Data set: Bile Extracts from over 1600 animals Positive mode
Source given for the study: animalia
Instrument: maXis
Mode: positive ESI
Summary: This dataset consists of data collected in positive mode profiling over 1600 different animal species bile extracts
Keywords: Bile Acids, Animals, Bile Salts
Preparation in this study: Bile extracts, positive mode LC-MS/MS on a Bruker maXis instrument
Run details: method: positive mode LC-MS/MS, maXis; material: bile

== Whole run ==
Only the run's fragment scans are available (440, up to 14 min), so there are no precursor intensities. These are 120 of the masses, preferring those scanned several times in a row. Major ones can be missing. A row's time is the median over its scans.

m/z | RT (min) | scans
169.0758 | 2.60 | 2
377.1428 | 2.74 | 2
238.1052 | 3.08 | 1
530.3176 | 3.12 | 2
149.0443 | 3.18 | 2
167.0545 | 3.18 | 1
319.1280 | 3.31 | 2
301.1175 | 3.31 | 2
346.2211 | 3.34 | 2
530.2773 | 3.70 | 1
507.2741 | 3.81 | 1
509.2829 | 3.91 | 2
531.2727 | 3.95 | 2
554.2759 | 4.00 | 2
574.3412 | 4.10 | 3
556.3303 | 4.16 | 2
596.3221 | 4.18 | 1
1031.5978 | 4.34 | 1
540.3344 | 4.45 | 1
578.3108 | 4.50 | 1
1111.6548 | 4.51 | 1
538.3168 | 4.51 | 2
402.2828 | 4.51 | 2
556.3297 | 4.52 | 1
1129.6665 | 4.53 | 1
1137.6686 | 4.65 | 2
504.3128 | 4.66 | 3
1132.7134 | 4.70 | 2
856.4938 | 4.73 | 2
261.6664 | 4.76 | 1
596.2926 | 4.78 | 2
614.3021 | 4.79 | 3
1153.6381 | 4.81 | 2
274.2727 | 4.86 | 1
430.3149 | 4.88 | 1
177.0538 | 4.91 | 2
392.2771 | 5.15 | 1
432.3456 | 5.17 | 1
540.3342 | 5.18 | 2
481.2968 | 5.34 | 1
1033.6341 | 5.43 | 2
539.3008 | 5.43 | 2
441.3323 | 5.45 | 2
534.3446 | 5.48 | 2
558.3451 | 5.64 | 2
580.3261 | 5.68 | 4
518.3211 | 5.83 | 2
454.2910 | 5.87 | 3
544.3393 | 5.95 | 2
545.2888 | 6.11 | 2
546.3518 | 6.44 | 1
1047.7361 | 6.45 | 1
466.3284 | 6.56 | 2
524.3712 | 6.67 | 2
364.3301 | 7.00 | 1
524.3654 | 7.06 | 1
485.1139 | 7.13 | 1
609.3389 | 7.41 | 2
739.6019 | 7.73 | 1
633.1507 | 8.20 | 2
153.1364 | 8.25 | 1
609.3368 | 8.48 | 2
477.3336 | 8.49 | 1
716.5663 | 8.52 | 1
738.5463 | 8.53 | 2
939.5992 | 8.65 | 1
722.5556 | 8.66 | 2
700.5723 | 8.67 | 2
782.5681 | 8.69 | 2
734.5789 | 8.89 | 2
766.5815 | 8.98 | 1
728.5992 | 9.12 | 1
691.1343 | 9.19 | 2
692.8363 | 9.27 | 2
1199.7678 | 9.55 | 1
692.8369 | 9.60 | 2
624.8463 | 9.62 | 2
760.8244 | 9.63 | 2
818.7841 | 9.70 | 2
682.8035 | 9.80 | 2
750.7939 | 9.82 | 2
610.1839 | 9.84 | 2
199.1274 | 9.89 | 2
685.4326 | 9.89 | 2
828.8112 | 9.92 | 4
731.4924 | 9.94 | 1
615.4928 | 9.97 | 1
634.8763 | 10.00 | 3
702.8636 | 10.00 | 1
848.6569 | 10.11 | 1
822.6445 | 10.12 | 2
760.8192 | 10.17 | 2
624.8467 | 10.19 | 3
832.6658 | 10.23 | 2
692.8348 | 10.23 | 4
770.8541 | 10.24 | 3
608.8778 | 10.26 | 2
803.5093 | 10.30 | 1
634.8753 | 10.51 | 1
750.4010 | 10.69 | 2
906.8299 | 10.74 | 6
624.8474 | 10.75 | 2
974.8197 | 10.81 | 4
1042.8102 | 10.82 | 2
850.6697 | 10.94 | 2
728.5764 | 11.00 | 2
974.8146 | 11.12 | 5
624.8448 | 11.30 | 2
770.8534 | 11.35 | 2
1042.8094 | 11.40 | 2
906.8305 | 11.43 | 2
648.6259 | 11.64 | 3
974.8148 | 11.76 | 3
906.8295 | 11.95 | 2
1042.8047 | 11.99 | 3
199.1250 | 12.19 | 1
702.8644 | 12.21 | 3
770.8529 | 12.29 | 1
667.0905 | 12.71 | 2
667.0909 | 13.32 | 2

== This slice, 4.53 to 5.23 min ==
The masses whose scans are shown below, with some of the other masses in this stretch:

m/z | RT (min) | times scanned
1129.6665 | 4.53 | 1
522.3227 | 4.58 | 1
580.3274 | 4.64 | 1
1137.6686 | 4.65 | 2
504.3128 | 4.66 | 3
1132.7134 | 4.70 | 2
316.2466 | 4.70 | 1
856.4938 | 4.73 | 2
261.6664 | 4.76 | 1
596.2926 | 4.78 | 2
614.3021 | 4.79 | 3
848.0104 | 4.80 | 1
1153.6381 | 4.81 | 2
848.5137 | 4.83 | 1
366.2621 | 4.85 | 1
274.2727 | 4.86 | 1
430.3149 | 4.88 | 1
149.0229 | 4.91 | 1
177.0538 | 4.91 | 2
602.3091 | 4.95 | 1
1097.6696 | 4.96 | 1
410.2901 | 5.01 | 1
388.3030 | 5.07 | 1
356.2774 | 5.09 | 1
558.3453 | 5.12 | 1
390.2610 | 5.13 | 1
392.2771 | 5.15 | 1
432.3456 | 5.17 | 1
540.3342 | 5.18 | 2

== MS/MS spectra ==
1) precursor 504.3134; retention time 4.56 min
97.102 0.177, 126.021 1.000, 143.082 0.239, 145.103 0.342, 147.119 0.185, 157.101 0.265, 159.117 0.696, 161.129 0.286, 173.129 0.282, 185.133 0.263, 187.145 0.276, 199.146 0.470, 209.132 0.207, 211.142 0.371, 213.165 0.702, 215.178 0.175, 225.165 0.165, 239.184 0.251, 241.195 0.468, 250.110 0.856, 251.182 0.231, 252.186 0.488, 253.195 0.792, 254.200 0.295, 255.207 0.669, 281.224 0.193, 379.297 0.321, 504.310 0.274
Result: Ion formula probably C29H46NO4S+. May be an in-source fragment.
Annotated peaks:
- 97.102: C7H13+
- 126.021: C2H8NO3S+
- 147.119: C8H19S+
- 157.101: C12H13+
- 159.117: C12H15+
- 185.133: C14H17+
- 199.146: C15H19+
- 209.132: C16H17+
- 213.165: C13H25S+
- 215.178: C16H23+
- 225.165: C14H25S+
- 241.195: C18H25+
- 250.110: C10H20NO4S+
- 251.182: C16H27S+
- 252.186: C19H24+•
- 253.195: C19H25+
- 281.224: C21H29+
- 379.297: C27H39O+
- 504.310: C29H46NO4S+ precursor

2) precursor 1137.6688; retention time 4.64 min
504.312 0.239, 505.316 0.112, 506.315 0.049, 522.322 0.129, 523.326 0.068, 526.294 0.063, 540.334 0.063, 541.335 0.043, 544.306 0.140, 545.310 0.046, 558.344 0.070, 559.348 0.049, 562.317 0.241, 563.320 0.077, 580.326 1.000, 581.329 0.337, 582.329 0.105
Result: Ion formula probably C58H102N2NaO14S2+. Some main peaks are unassigned, so the spectrum may be mixed.

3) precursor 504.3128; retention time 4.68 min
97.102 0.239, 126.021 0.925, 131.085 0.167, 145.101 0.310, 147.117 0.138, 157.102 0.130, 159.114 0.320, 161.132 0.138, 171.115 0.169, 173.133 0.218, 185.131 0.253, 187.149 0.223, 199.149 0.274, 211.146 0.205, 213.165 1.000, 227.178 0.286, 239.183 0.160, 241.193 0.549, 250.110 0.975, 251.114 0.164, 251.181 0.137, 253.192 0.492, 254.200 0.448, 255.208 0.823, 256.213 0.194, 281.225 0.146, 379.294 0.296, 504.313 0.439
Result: Ion formula probably C29H46NO4S+. May be an in-source fragment.
Annotated peaks:
- 97.102: C7H13+
- 126.021: C2H8NO3S+
- 131.085: C10H11+
- 145.101: C11H13+
- 147.117: C11H15+
- 161.132: C12H17+
- 171.115: C13H15+
- 173.133: C13H17+
- 185.131: C14H17+
- 187.149: C14H19+
- 199.149: C12H23S+
- 211.146: C16H19+
- 213.165: C13H25S+
- 227.178: C17H23+
- 239.183: C15H27S+
- 241.193: C18H25+
- 250.110: C10H20NO4S+
- 251.181: C16H27S+
- 254.200: C19H26+•
- 255.208: C19H27+
- 281.225: C21H29+
- 504.313: C29H46NO4S+ precursor

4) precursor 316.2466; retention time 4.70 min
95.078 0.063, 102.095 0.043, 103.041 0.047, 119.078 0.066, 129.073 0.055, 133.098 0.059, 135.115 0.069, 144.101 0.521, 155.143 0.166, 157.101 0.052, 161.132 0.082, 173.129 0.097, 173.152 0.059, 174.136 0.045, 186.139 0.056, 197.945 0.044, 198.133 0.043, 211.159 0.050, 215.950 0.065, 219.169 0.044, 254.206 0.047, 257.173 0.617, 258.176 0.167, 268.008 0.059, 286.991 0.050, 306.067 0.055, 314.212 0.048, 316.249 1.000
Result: Ion formula C17H34NO4+; adduct and structure open.
Annotated peaks:
- 135.115: C10H15+
- 144.101: C7H14NO2+
- 155.143: C10H19O+
- 157.101: C12H13+
- 161.132: C12H17+
- 173.152: C10H21O2+
- 257.173: C14H25O4+ (loss of C3H9N)
- 316.249: C17H34NO4+ precursor

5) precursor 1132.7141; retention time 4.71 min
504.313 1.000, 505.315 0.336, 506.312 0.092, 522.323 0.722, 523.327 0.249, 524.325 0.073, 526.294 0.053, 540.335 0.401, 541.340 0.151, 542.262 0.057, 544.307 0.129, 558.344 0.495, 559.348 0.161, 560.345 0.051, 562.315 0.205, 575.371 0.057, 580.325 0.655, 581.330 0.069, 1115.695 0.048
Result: Ion formula C58H106N3O14S2+; adduct and structure open. Another ion of the same compound would help confirm this. Some main peaks are unassigned, so the spectrum may be mixed.

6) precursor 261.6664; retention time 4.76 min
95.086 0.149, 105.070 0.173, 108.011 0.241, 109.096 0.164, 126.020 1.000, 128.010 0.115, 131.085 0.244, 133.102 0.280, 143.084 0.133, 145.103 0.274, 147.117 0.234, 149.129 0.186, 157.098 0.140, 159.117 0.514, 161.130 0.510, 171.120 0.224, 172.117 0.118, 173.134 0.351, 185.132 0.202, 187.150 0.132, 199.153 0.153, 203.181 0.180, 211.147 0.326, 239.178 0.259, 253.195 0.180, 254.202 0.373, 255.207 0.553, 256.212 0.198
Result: No confident match or formula.

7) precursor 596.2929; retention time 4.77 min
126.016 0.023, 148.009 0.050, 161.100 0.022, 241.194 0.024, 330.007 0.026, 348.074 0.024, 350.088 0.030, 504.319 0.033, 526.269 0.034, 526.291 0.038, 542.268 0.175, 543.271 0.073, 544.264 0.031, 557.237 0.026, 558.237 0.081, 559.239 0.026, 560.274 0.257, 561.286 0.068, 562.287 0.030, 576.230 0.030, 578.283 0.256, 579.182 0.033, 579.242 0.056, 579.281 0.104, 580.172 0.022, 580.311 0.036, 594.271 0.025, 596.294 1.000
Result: Precursor loses H2O to 578.283. Tentative formulas, best first: C30H43N3NaO8+, score 0.22; C32H42N3O8+, score 0.11.

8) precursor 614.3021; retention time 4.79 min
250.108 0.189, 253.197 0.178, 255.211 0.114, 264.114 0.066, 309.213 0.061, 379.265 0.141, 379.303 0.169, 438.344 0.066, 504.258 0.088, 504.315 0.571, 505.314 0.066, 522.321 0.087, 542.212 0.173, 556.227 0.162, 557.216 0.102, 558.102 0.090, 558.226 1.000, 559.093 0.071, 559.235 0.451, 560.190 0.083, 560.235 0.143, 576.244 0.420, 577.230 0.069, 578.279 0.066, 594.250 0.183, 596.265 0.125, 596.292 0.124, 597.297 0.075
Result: Precursor loses H2O to 596.292.

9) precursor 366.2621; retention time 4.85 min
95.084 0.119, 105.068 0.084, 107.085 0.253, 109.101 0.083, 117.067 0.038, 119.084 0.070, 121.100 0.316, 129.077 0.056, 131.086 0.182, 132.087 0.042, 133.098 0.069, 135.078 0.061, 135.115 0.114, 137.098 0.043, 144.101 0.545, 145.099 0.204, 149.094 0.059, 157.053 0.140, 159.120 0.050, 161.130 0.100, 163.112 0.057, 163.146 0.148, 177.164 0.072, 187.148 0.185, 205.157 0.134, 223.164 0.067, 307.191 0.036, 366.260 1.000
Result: A weak lead: CAR 14:3, C21H35NO4, [M+H]+.
Annotated peaks:
- 107.085: C8H11+
- 109.101: C8H13+
- 119.084: C9H11+
- 121.100: C9H13+
- 131.086: C10H11+
- 144.101: C7H14NO2+
- 149.094: C10H13O+
- 157.053: C10H7NO+•
- 163.112: C11H15O+
- 163.146: C12H19+
- 177.164: C13H21+
- 187.148: C14H19+
- 205.157: C14H21O+
- 307.191: C18H27O4+ (loss of C3H9N)
- 366.260: C21H36NO4+ precursor

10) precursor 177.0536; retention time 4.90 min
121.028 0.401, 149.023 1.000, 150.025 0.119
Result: Tentatively Monoethyl phthalate, CCOC(=O)c1ccccc1C(=O)O (C10H10O4, [M+H-H2O]+). Likely class: Benzene and substituted derivatives.
Annotated peaks:
- 121.028: C7H5O2+ (loss of C3H4O)
- 149.023: C8H5O3+ (loss of C2H4)
Chance of each structure for C10H10O4 [M+H-H2O]+:
- 60% Monoethyl phthalate, CCOC(=O)c1ccccc1C(=O)O
- 40% other

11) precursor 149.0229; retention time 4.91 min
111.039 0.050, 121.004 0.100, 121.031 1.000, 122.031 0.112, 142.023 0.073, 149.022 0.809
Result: Ion formula C8H5O3+; adduct and structure open. May be an in-source fragment.

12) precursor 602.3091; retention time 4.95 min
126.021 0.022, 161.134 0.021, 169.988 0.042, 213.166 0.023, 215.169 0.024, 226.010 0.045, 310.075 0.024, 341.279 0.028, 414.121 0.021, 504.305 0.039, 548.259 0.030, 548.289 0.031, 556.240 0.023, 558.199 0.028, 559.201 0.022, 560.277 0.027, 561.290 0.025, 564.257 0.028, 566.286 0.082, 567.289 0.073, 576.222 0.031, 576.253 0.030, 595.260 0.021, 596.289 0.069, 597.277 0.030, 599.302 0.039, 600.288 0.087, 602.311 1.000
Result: Precursor loses 2 H2O to 566.286.

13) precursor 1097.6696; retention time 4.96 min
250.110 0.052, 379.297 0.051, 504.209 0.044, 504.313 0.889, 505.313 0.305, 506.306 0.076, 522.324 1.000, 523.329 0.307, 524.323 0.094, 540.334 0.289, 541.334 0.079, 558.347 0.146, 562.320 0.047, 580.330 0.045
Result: Ion formula probably C58H101N2O13S2+. Another ion of the same compound would help confirm this. Some main peaks are unassigned, so the spectrum may be mixed.

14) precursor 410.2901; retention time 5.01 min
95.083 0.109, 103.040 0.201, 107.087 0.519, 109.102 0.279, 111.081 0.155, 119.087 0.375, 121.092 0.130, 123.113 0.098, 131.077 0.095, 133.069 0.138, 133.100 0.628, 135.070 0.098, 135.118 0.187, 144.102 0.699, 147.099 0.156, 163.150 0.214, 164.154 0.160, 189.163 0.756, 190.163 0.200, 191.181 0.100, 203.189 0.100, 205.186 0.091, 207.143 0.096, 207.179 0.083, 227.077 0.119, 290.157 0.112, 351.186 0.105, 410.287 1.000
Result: Ion formula probably C23H40NO5+.

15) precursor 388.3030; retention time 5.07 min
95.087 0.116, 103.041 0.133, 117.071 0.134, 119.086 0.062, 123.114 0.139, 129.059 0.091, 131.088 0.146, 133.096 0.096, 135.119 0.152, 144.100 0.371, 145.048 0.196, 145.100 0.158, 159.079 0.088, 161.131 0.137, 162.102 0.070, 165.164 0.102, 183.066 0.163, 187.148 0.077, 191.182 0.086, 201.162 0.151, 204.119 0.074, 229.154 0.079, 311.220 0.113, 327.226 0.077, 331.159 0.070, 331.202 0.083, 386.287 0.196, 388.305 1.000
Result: By mass alone: 165.164 C12H21+, 145.100 C11H13+, 133.096 C5H13N2O2+, 119.086 C9H11+.

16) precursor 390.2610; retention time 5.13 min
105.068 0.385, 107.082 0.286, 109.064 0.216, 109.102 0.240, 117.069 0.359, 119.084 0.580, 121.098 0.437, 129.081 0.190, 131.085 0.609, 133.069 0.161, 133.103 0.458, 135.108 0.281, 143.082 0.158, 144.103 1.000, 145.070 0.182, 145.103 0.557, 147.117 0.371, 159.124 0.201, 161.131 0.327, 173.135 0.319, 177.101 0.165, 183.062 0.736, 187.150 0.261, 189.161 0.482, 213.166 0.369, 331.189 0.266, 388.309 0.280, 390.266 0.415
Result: Ion formula probably C23H36NO4+.

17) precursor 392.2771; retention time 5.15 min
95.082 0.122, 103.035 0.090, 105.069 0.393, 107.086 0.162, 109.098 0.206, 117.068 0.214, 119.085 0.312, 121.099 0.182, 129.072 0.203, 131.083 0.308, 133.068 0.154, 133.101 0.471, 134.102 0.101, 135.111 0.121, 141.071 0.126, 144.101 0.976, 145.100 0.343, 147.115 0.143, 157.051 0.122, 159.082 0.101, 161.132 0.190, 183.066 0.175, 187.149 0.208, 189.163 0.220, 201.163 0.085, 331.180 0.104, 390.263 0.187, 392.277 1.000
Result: Ion formula probably C23H38NO4+.
Annotated peaks:
- 105.069: C8H9+
- 107.086: C8H11+
- 117.068: C9H9+
- 119.085: C9H11+
- 133.101: C10H13+
- 144.101: C7H14NO2+
- 145.100: C11H13+
- 147.115: C11H15+
- 157.051: C10H7NO+•
- 161.132: C12H17+
- 183.066: C12H9NO+•
- 187.149: C14H19+
- 189.163: C14H21+
- 201.163: C15H21+
- 392.277: C23H38NO4+ precursor

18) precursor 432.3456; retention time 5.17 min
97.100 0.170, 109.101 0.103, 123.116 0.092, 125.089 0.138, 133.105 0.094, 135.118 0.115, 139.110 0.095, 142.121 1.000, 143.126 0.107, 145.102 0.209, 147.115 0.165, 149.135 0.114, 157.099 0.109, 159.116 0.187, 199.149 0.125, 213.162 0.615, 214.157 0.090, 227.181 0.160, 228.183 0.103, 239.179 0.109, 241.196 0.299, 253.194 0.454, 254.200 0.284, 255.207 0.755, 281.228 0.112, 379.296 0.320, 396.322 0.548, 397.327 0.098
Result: Ion formula probably C27H46NO3+. Likely class: Steroids and steroid derivatives.
Annotated peaks:
- 97.100: C7H13+
- 109.101: C8H13+
- 123.116: C9H15+
- 139.110: C9H15O+
- 142.121: C8H16NO+
- 147.115: C11H15+
- 159.116: C12H15+
- 199.149: C15H19+
- 213.162: C16H21+
- 214.157: C15H20N+
- 241.196: C18H25+
- 379.296: C27H39O+ (loss of 2 H2O + NH3)
- 396.322: C27H42NO+ (loss of 2 H2O)
Chance of each structure for C27H47NO4 [M+H-H2O]+:
- 10% CC(CCCC(C)C1C(O)CC2C3C(O)CC4CC(O)CCC4(C)C3CCC21C)C(N)=O (in silico)
- 90% other

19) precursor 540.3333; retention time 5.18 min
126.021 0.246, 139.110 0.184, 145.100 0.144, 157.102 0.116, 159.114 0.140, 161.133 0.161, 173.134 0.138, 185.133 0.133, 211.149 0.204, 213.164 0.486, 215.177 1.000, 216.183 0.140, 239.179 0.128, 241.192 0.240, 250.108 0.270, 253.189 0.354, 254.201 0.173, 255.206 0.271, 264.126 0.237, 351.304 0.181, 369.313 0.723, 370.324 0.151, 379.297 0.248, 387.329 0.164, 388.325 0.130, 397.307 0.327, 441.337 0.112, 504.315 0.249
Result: Ion formula probably C29H50NO6S+.
Annotated peaks:
- 126.021: C2H8NO3S+
- 139.110: C9H15O+
- 145.100: C11H13+
- 185.133: C14H17+
- 211.149: C13H23S+
- 213.164: C16H21+
- 215.177: C16H23+
- 239.179: C18H23+
- 241.192: C18H25+
- 250.108: C10H20NO4S+
- 254.201: C19H26+•
- 264.126: C11H22NO4S+
- 369.313: C26H41O+
- 379.297: C27H39O+
- 387.329: C23H47O2S+
- 388.325: C22H46NO2S+
- 397.307: C27H41O2+
- 504.315: C29H46NO4S+ (loss of 2 H2O)

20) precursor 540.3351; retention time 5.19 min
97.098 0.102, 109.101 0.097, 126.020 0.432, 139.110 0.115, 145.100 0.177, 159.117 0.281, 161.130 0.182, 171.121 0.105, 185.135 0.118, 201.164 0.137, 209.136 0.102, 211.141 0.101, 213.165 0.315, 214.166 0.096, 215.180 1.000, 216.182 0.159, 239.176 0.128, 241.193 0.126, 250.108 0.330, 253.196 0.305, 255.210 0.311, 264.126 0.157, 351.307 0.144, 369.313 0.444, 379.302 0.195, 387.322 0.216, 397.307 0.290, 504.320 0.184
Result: Ion formula probably C29H50NO6S+.
Annotated peaks:
- 109.101: C8H13+
- 126.020: C2H8NO3S+
- 139.110: C9H15O+
- 145.100: C11H13+
- 159.117: C12H15+
- 185.135: C11H21S+
- 201.164: C15H21+
- 213.165: C13H25S+
- 215.180: C13H27S+
- 241.193: C18H25+
- 250.108: C10H20NO4S+
- 255.210: C19H27+
- 264.126: C11H22NO4S+
- 351.307: C23H43S+
- 369.313: C26H41O+
- 387.322: C26H43O2+
- 397.307: C27H41O2+

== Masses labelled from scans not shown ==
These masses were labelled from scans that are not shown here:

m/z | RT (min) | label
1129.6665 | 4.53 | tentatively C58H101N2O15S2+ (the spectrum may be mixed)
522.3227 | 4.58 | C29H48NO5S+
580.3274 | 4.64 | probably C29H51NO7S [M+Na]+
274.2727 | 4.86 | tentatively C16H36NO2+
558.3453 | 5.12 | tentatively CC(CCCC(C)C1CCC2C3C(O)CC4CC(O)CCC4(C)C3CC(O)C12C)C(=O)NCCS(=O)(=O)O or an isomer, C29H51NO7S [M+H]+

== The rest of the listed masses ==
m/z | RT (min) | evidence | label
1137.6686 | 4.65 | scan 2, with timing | probably [2M+Na]+ of the molecule that gives 580.3274 (C29H51NO7S)
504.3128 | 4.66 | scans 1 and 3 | tentatively C29H46NO4S+
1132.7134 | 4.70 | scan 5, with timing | probably [2M+NH4]+ of the molecule that gives 580.3274 (C29H51NO7S)
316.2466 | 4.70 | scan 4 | C17H34NO4+
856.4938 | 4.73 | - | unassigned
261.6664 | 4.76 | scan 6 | unassigned
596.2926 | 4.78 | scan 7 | unassigned
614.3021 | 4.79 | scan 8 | unassigned
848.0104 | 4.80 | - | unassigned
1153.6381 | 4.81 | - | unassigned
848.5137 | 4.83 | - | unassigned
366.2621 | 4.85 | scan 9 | tentatively CAR 14:3, C21H35NO4 [M+H]+
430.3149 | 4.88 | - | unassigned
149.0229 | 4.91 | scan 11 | probably C8H5O3+
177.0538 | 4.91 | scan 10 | tentatively Monoethyl phthalate, C10H10O4 [M+H-H2O]+, usually a lab contaminant
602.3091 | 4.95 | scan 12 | unassigned
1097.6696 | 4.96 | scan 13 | tentatively C58H101N2O13S2+ (the spectrum may be mixed)
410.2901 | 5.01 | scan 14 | tentatively C23H40NO5+
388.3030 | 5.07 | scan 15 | unassigned
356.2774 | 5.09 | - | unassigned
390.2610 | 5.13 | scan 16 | tentatively C23H36NO4+
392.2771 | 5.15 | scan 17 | tentatively C23H38NO4+
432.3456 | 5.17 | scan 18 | tentatively C27H46NO3+
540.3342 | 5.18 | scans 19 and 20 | tentatively C29H50NO6S+

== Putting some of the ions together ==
- At 4.64 min, 3 masses probably come from one molecule, C29H51NO7S: 580.3274 [M+Na]+, 1137.6686 [2M+Na]+ and 1132.7134 [2M+NH4]+.